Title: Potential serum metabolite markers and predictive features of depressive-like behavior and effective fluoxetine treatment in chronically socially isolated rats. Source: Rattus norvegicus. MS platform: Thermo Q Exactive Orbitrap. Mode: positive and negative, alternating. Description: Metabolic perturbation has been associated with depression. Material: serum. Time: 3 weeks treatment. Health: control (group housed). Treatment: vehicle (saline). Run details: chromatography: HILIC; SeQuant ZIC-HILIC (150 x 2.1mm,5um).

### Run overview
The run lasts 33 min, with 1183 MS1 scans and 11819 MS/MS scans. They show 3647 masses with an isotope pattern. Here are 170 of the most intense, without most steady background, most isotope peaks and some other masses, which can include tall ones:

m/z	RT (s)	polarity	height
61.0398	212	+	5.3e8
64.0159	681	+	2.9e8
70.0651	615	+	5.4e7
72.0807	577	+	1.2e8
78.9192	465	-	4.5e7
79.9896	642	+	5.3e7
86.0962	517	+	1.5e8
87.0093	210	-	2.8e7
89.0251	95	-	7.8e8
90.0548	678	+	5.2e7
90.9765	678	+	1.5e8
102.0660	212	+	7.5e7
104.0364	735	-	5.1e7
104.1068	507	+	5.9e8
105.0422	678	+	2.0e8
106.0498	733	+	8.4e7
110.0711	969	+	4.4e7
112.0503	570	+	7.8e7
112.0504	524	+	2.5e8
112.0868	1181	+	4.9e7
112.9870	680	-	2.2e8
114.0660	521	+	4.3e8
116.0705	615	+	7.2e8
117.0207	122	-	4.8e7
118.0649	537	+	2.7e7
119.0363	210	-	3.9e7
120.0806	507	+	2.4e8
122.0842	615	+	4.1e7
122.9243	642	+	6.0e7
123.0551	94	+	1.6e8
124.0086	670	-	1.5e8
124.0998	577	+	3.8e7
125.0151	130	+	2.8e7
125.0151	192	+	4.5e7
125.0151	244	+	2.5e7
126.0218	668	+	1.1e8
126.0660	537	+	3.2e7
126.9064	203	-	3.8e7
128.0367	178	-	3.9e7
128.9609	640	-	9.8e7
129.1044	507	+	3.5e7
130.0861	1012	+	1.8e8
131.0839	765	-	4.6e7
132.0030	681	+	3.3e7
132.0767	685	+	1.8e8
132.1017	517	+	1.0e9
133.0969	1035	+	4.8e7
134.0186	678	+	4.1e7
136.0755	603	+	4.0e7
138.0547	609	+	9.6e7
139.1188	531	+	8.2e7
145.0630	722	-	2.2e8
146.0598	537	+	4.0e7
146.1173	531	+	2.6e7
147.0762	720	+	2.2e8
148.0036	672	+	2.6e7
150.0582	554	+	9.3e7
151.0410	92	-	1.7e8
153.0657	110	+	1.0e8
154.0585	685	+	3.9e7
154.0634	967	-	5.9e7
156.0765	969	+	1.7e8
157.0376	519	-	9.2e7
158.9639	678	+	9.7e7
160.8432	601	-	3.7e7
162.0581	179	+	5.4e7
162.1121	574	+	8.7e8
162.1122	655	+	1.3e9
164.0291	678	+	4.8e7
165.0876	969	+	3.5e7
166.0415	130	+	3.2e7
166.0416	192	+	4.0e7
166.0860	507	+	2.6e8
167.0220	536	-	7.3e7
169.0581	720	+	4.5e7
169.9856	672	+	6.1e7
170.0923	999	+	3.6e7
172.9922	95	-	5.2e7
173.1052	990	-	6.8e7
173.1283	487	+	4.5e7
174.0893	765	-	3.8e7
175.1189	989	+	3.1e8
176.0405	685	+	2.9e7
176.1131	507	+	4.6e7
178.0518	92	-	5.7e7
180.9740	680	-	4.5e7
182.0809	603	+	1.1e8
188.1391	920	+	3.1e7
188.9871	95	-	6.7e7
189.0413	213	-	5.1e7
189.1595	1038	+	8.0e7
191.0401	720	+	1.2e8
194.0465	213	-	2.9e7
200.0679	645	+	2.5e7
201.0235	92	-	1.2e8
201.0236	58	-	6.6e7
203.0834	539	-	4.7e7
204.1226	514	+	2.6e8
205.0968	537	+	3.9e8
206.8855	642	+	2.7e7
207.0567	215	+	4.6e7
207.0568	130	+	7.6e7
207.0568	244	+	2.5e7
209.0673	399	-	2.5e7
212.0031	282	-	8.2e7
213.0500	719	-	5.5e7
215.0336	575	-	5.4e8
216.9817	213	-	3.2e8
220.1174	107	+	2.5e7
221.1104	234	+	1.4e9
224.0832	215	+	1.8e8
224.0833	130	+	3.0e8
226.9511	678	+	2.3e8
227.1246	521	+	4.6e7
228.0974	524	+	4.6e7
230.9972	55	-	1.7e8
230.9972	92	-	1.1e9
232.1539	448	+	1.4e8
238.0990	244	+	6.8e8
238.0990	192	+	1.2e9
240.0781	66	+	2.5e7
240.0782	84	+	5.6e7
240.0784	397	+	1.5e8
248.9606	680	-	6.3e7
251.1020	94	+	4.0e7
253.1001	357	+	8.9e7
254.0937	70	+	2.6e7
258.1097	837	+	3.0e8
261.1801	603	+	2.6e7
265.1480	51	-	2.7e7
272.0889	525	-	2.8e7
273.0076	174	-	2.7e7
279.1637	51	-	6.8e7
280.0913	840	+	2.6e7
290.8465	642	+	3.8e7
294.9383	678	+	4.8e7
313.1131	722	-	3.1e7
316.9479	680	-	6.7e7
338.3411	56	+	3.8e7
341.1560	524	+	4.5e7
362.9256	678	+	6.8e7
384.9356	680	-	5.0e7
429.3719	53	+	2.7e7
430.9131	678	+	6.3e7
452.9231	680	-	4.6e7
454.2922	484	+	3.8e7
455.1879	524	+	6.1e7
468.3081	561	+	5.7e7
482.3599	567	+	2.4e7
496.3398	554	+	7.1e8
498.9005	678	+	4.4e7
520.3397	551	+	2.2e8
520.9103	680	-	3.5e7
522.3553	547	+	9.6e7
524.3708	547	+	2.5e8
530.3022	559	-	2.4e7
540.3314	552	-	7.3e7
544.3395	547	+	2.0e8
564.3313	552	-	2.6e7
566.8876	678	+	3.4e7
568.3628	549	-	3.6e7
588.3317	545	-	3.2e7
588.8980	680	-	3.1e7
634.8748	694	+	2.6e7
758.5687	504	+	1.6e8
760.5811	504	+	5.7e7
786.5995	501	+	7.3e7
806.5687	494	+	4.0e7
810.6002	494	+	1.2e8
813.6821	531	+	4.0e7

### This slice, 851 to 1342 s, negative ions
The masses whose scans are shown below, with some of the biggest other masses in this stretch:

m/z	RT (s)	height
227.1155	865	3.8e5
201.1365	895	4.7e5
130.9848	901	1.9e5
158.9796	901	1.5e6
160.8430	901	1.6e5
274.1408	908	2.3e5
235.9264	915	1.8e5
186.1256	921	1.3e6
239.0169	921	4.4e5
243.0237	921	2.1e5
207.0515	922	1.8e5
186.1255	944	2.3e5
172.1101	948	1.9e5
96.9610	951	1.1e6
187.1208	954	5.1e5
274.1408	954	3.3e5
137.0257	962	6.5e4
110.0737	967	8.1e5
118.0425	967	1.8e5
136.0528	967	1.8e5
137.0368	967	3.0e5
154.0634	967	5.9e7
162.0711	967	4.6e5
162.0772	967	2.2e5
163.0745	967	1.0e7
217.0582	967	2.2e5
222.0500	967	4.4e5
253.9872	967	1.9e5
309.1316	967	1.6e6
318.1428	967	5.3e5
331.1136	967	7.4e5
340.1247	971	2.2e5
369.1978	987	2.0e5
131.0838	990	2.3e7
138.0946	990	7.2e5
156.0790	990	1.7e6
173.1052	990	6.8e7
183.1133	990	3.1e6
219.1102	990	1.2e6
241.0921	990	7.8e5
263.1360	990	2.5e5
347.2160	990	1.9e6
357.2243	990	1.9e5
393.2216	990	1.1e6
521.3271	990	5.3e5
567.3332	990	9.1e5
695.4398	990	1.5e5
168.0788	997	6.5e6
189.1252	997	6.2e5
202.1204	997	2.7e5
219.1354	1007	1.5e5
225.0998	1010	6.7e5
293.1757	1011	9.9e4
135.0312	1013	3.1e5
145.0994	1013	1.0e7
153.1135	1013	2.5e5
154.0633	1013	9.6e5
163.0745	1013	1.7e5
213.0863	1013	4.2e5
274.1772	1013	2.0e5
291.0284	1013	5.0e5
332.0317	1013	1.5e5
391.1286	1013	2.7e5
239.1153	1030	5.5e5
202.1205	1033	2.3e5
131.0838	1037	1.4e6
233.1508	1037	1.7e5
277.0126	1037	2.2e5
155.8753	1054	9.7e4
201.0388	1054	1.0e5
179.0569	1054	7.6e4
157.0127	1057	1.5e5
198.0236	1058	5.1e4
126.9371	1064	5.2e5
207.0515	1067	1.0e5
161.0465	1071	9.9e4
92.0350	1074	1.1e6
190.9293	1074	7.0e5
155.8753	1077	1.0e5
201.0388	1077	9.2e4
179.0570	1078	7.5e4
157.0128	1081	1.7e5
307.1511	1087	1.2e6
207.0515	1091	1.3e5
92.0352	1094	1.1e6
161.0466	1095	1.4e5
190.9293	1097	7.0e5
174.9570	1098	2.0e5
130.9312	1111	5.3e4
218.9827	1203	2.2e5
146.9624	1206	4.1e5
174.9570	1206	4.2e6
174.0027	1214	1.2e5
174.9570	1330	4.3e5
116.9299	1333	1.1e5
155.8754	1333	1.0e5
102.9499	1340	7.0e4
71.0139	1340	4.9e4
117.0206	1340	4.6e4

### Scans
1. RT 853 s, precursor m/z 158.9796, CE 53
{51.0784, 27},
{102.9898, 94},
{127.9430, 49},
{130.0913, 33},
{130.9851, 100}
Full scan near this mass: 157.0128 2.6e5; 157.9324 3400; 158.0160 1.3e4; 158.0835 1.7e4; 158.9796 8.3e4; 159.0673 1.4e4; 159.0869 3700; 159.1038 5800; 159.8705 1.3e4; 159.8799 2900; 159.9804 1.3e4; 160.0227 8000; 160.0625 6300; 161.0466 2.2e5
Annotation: Reads as inorganic or metal-containing ion. This scan alone may not settle the call.

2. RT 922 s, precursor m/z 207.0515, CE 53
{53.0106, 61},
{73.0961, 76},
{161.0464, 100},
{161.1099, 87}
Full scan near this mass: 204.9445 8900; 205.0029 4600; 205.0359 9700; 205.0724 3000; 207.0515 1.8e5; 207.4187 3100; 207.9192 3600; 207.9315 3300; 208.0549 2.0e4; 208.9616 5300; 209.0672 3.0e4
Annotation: Ion formula probably C8H15O2S2-. Some main peaks are unassigned, so the spectrum may be mixed.

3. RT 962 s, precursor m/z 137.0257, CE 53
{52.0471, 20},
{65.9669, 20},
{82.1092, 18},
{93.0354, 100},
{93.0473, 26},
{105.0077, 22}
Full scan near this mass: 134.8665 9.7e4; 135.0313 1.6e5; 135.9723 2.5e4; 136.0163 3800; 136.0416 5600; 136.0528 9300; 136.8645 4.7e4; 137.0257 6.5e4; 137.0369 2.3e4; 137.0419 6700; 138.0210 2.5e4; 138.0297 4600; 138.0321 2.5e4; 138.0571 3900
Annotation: Precursor loses CO2 to 93.0354. The spectrum may be mixed.

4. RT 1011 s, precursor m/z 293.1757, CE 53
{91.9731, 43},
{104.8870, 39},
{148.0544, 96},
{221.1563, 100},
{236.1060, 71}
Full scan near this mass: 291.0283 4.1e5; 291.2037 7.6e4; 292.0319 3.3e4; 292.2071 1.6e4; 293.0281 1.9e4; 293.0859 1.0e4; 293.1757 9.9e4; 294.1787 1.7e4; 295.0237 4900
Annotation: Ion formula C17H25O4-; adduct and structure open.
Annotated peaks: 236.1060: C13H16O4-•; 221.1563: C14H21O2- loss of C3H4O2; 148.0544: C9H8O2-•

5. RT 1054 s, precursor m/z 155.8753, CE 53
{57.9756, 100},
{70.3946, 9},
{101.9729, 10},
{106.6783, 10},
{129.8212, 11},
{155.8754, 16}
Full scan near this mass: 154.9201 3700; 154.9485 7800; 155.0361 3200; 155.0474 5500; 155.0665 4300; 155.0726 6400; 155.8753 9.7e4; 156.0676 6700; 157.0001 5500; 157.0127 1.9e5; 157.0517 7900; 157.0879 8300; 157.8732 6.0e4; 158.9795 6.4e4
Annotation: Reads as inorganic or metal-containing ion. This scan alone may not settle the call.

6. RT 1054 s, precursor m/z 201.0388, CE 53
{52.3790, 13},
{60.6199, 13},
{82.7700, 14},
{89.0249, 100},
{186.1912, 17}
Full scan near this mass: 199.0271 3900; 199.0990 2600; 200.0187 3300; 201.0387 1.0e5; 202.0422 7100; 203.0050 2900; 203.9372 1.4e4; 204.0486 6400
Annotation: Ion formula probably C7H6N4NaO2-. This ion alone may not settle the call.

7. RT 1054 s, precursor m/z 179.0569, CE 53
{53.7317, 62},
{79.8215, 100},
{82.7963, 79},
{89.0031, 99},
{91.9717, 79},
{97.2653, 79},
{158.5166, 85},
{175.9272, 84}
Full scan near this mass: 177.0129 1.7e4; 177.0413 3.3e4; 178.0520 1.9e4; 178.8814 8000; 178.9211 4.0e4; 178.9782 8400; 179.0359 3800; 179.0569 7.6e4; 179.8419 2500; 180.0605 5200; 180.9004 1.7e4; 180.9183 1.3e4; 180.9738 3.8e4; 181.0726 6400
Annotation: Ion formula probably C7H7N4O2-. This scan alone may not settle the call. Some main peaks are unassigned, so the spectrum may be mixed.

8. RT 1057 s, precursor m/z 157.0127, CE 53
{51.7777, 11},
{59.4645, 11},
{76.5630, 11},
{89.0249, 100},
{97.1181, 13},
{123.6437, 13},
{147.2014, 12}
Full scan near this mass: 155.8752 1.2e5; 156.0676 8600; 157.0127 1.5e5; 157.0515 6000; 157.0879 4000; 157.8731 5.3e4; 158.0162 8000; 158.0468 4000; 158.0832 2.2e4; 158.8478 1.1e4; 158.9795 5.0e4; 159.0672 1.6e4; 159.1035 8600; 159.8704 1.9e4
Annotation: Ion formula probably C5H2N4NaO-. This ion alone may not settle the call. Some main peaks are unassigned, so the spectrum may be mixed.

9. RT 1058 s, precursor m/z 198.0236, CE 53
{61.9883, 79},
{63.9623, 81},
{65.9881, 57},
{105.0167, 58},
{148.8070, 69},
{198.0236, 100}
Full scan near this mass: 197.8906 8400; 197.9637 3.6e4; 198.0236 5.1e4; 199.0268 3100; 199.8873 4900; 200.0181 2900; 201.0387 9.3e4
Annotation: Reads as inorganic or metal-containing ion.

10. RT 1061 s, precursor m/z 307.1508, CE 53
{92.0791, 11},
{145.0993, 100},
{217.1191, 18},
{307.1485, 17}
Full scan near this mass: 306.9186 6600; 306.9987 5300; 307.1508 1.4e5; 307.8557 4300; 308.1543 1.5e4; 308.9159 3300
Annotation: Ion C12H23N2O7-, likely [M-H]- of C12H24N2O7; structure open.
Possible structures for C12H24N2O7 [M-H]- (probability): fructosyl-lysine, NC(CCCCNCC(=O)C(O)C(O)C(O)CO)C(=O)O 48%; NCCCCC(NC1OC(CO)C(O)C(O)C1O)C(=O)O 8%; NCCCCC(NCC1(O)OCC(O)C(O)C1O)C(=O)O 7%; e-Fructoselysine, NC(CCCCNCC1(O)OC(CO)C(O)C1O)C(=O)O 5%; other 32%
Annotated peaks: 145.0993: C6H13N2O2-

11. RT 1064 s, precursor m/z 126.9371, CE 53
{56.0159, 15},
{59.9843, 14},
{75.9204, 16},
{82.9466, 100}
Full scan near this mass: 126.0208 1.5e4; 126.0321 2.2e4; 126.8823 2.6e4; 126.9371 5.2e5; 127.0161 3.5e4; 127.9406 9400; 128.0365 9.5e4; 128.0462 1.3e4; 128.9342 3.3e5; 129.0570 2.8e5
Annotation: Reads as inorganic or metal-containing ion.

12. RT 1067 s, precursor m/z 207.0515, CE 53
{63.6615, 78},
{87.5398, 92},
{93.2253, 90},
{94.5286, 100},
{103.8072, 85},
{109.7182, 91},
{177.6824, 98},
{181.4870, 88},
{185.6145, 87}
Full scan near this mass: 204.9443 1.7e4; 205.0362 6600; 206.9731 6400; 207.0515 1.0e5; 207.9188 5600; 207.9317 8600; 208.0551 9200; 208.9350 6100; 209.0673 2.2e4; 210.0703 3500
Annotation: Ion formula probably C7H11O7-. This scan alone may not settle the call. Some main peaks are unassigned, so the spectrum may be mixed.

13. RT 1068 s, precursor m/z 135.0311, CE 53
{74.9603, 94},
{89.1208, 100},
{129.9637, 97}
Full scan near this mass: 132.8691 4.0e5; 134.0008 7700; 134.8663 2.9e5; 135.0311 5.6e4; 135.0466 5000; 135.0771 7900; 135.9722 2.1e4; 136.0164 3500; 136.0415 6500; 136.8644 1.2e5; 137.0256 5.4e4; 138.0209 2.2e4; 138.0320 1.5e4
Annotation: Ion formula C5H3N4O-; adduct and structure open. The spectrum may be mixed.

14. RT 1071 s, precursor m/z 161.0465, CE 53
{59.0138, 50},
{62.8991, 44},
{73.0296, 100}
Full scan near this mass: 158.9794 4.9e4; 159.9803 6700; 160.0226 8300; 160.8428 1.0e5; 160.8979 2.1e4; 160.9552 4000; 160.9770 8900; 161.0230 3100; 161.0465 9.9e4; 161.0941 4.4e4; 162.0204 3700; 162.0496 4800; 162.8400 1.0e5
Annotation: Ion formula probably C7H5N4O-. This ion alone may not settle the call. The spectrum may be mixed.

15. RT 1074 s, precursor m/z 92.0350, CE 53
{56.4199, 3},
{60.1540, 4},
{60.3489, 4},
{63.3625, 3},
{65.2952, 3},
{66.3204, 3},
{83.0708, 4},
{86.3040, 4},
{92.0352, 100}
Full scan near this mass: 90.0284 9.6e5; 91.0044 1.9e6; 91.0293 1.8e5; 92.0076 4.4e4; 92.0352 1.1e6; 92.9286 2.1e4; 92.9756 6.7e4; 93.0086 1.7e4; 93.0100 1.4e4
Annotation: Ion formula probably C2H6NO3-. This scan alone may not settle the call.

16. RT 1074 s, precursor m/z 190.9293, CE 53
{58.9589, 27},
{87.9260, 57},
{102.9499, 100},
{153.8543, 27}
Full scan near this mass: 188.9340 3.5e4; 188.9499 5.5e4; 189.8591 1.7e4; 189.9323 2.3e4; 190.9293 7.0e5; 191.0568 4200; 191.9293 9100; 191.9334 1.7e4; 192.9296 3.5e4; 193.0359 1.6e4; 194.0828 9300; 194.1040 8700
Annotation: Reads as inorganic or metal-containing ion.

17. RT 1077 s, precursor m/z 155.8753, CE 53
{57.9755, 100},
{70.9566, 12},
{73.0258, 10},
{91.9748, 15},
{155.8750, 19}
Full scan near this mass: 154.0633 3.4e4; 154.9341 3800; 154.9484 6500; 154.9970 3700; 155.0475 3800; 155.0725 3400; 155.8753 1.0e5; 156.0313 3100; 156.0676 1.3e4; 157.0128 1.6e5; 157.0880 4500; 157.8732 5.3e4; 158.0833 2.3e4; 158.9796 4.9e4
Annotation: Reads as inorganic or metal-containing ion.

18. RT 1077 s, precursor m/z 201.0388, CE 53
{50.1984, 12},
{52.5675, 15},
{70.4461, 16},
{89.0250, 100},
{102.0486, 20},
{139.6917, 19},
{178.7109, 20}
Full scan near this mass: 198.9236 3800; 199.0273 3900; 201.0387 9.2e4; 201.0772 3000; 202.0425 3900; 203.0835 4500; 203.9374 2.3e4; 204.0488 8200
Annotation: Ion formula probably C7H6N4NaO2-. This ion alone may not settle the call. Some main peaks are unassigned, so the spectrum may be mixed.

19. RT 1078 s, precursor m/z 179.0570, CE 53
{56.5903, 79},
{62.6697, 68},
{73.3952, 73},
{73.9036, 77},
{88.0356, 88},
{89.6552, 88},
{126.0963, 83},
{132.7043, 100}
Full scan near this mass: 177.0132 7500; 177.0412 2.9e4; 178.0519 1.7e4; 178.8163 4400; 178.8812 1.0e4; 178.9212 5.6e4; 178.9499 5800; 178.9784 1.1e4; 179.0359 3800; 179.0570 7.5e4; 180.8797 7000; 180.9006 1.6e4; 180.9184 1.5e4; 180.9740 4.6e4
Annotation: Ion formula probably C7H7N4O2-. This scan alone may not settle the call. Some main peaks are unassigned, so the spectrum may be mixed. The spectrum may be mixed.

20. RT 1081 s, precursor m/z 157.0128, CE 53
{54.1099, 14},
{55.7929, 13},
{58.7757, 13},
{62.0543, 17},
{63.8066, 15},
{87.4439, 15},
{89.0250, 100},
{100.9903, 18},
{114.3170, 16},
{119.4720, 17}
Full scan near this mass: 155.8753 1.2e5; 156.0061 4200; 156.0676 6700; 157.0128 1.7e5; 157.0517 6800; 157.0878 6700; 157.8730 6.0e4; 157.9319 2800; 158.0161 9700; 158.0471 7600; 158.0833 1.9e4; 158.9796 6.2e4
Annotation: Ion formula probably C5H2N4NaO-. This ion alone may not settle the call. Some main peaks are unassigned, so the spectrum may be mixed.

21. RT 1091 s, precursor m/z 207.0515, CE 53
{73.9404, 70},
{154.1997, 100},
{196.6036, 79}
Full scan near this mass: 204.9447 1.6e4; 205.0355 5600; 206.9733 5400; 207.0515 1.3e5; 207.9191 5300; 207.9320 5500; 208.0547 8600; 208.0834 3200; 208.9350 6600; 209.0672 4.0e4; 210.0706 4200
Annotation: Ion formula probably C7H11O7-. This scan alone may not settle the call. Some main peaks are unassigned, so the spectrum may be mixed.

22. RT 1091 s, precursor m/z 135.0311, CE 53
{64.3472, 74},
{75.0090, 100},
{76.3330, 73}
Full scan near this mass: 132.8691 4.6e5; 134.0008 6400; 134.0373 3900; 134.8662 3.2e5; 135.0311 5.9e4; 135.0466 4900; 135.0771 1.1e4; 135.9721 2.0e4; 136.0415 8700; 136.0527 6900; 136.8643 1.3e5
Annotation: Ion formula probably C5H3N4O-. This scan alone may not settle the call. The spectrum may be mixed.

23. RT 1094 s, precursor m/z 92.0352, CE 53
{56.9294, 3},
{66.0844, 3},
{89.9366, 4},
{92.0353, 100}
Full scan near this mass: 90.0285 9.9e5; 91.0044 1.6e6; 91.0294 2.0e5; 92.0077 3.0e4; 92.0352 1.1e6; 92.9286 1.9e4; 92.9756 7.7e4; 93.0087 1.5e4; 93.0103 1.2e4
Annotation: Ion formula probably C2H6NO3-.

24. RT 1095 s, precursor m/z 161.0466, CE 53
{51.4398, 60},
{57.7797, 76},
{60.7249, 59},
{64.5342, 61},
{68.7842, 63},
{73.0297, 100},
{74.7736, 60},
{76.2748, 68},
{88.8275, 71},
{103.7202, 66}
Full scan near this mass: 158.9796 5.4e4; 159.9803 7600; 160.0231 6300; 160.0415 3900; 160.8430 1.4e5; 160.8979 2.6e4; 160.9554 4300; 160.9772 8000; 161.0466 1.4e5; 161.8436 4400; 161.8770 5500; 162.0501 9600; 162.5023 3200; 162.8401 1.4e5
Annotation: Ion formula probably C7H5N4O-. This ion alone may not settle the call. Some main peaks are unassigned, so the spectrum may be mixed. The spectrum may be mixed.

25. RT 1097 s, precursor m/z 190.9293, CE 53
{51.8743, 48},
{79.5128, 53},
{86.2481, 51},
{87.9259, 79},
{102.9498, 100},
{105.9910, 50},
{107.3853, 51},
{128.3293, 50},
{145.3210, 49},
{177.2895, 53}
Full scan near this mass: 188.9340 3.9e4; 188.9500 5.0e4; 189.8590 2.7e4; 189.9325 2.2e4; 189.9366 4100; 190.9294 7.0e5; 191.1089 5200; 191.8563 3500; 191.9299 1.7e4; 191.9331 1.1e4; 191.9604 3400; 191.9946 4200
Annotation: Reads as inorganic or metal-containing ion. This scan alone may not settle the call.

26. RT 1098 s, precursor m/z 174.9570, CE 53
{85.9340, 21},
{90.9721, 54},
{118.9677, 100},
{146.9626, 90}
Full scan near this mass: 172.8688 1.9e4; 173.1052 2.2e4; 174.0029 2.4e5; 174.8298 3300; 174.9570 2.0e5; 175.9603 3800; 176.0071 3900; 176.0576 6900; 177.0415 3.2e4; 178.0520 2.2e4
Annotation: Reads as inorganic or metal-containing ion. This scan alone may not settle the call.

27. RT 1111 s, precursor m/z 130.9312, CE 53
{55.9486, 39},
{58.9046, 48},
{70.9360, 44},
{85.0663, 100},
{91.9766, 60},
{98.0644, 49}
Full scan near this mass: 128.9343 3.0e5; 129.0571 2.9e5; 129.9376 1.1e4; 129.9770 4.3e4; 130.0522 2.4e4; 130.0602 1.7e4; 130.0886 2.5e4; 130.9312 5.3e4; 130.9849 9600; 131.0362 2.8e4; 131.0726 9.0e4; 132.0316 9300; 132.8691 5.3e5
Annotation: Reads as inorganic or metal-containing ion. The spectrum may be mixed.

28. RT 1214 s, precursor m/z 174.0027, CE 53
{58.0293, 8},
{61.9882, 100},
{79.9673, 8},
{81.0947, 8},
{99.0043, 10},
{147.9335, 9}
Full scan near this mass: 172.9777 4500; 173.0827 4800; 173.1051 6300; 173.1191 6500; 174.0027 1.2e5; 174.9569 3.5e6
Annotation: Reads as inorganic or metal-containing ion.

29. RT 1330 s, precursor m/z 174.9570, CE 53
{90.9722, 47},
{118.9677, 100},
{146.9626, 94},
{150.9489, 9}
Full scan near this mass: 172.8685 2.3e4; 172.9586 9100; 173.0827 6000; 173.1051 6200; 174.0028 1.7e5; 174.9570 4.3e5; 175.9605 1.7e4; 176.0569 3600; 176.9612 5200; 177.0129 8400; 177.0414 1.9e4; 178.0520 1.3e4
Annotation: Reads as calcium adduct ion (CaC3H3O6-).

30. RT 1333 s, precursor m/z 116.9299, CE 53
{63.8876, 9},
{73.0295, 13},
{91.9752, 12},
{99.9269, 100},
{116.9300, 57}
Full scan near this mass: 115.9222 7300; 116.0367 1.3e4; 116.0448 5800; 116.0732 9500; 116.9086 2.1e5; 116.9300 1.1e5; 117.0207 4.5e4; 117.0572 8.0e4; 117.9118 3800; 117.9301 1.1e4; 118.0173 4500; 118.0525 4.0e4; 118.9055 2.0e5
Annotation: Reads as inorganic or metal-containing ion. The spectrum may be mixed.

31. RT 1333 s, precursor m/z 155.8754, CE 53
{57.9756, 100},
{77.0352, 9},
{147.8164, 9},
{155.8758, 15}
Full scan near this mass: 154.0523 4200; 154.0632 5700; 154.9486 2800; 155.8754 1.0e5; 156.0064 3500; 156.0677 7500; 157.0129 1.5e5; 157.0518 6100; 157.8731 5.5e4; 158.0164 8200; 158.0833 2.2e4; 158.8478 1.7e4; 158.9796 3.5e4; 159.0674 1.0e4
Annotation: Reads as inorganic or metal-containing ion. This scan alone may not settle the call.

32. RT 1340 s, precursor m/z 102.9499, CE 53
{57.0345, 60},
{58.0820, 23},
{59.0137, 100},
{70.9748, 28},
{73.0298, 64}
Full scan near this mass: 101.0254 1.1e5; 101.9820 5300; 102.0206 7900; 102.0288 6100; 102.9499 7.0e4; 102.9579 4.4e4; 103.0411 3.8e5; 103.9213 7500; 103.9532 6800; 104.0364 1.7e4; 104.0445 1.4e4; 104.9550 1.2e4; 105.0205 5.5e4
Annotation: Not annotated. The spectrum may be mixed.

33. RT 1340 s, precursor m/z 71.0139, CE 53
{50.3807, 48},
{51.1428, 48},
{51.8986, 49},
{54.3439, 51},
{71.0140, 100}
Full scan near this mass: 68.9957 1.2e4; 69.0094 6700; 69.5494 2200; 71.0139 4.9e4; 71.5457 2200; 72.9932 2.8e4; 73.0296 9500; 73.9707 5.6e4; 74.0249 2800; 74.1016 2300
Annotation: Ion formula probably C3H3O2-. This ion alone may not settle the call. Some main peaks are unassigned, so the spectrum may be mixed.

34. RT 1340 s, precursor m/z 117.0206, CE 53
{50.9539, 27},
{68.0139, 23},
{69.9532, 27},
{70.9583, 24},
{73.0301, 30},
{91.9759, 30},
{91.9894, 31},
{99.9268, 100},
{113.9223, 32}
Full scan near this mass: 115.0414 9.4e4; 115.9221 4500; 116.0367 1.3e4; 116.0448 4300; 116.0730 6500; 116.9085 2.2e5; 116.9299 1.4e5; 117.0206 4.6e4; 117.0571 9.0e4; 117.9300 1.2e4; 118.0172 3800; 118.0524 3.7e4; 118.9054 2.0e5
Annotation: Reads as inorganic or metal-containing ion. The spectrum may be mixed.

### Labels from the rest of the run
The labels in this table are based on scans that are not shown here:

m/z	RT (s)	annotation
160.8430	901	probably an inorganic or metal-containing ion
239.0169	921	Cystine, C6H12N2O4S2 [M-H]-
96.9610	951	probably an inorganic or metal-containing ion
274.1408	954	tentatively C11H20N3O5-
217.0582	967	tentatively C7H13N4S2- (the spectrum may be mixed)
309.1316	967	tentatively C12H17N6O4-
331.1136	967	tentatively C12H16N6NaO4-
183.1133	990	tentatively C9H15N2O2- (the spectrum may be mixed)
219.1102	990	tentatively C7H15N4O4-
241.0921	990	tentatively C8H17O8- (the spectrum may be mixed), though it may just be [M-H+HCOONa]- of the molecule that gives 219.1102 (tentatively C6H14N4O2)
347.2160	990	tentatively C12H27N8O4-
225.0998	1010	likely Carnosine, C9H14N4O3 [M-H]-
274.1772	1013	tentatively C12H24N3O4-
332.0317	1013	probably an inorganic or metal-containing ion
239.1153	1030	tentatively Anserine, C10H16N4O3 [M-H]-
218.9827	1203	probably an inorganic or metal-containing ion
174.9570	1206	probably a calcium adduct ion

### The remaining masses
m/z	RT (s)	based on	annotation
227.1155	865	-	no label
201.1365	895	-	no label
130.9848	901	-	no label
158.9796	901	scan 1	probably an inorganic or metal-containing ion
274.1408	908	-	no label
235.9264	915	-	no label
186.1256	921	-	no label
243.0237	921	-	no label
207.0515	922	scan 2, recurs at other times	tentatively C8H15O2S2- (the spectrum may be mixed) (perhaps background, or a peak's tail)
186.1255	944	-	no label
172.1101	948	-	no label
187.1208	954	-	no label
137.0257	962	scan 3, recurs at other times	no label (perhaps background, or a peak's tail)
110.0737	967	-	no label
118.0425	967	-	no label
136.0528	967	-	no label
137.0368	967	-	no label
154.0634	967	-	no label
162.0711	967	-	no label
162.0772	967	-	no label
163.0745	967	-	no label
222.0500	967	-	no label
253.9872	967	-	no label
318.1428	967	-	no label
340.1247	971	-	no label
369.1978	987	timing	probably [M+Na-2H]- of the molecule that gives 347.2160 (tentatively C12H28N8O4)
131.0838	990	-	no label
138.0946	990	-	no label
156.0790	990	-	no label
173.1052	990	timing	probably [M-H]- of the molecule that gives 219.1102 (tentatively C6H14N4O2)
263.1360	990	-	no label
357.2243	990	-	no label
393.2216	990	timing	probably [M+HCOO]- of the molecule that gives 347.2160 (tentatively C12H28N8O4)
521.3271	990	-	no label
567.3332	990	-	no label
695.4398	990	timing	probably [2M-H]- of the molecule that gives 347.2160 (tentatively C12H28N8O4)
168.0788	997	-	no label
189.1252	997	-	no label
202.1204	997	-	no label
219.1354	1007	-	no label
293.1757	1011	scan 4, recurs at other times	C17H25O4- (perhaps background, or a peak's tail)
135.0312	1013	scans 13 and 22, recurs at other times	probably C5H3N4O- (the spectrum may be mixed) (perhaps background, or a peak's tail)
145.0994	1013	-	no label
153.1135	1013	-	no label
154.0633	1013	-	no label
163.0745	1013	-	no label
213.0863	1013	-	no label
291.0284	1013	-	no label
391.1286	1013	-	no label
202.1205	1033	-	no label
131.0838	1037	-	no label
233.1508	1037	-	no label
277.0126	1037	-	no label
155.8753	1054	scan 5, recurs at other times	probably an inorganic or metal-containing ion (perhaps background, or a peak's tail)
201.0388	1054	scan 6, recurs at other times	tentatively C7H6N4NaO2- (perhaps background, or a peak's tail)
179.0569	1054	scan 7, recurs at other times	tentatively C7H7N4O2- (the spectrum may be mixed) (perhaps background, or a peak's tail)
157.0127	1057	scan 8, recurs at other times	tentatively C5H2N4NaO- (the spectrum may be mixed) (perhaps background, or a peak's tail)
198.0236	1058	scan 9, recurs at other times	probably an inorganic or metal-containing ion (perhaps background, or a peak's tail)
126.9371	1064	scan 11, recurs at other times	probably an inorganic or metal-containing ion (perhaps background, or a peak's tail)
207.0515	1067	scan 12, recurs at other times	tentatively C7H11O7- (the spectrum may be mixed) (perhaps background, or a peak's tail)
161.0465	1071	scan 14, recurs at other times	tentatively C7H5N4O- (the spectrum may be mixed) (perhaps background, or a peak's tail)
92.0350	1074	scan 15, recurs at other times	tentatively C2H6NO3- (perhaps background, or a peak's tail)
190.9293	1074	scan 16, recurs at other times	probably an inorganic or metal-containing ion (perhaps background, or a peak's tail)
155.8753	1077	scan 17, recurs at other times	probably an inorganic or metal-containing ion (perhaps background, or a peak's tail)
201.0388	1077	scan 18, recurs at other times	tentatively C7H6N4NaO2- (the spectrum may be mixed) (perhaps background, or a peak's tail)
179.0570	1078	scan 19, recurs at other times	tentatively C7H7N4O2- (the spectrum may be mixed) (perhaps background, or a peak's tail)
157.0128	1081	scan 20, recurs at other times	tentatively C5H2N4NaO- (the spectrum may be mixed) (perhaps background, or a peak's tail)
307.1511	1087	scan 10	probably C12H24N2O7 [M-H]-
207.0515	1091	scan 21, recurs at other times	tentatively C7H11O7- (the spectrum may be mixed) (perhaps background, or a peak's tail)
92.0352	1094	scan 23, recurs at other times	tentatively C2H6NO3- (perhaps background, or a peak's tail)
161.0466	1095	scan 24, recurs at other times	tentatively C7H5N4O- (the spectrum may be mixed) (perhaps background, or a peak's tail)
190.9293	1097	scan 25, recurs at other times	probably an inorganic or metal-containing ion (perhaps background, or a peak's tail)
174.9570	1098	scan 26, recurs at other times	probably an inorganic or metal-containing ion (perhaps background, or a peak's tail)
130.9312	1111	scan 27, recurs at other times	probably an inorganic or metal-containing ion (perhaps background, or a peak's tail)
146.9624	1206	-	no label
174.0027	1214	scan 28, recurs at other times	probably an inorganic or metal-containing ion (perhaps background, or a peak's tail)
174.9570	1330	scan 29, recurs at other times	probably a calcium adduct ion (perhaps background, or a peak's tail)
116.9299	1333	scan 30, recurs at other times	probably an inorganic or metal-containing ion (perhaps background, or a peak's tail)
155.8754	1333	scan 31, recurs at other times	probably an inorganic or metal-containing ion (perhaps background, or a peak's tail)
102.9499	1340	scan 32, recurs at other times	no label (perhaps background, or a peak's tail)
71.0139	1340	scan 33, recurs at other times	tentatively C3H3O2- (the spectrum may be mixed) (perhaps background, or a peak's tail)
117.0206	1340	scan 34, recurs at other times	probably an inorganic or metal-containing ion (perhaps background, or a peak's tail)

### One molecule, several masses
- At 990 s, 4 masses probably come from one molecule, C12H28N8O4: 347.2160 [M-H]-, 393.2216 [M+HCOO]-, 369.1978 [M+Na-2H]- and 695.4398 [2M-H]-.
- At 990 s, 2 masses probably come from one molecule, C6H14N4O2: 219.1102 [M+HCOO]- and 173.1052 [M-H]-.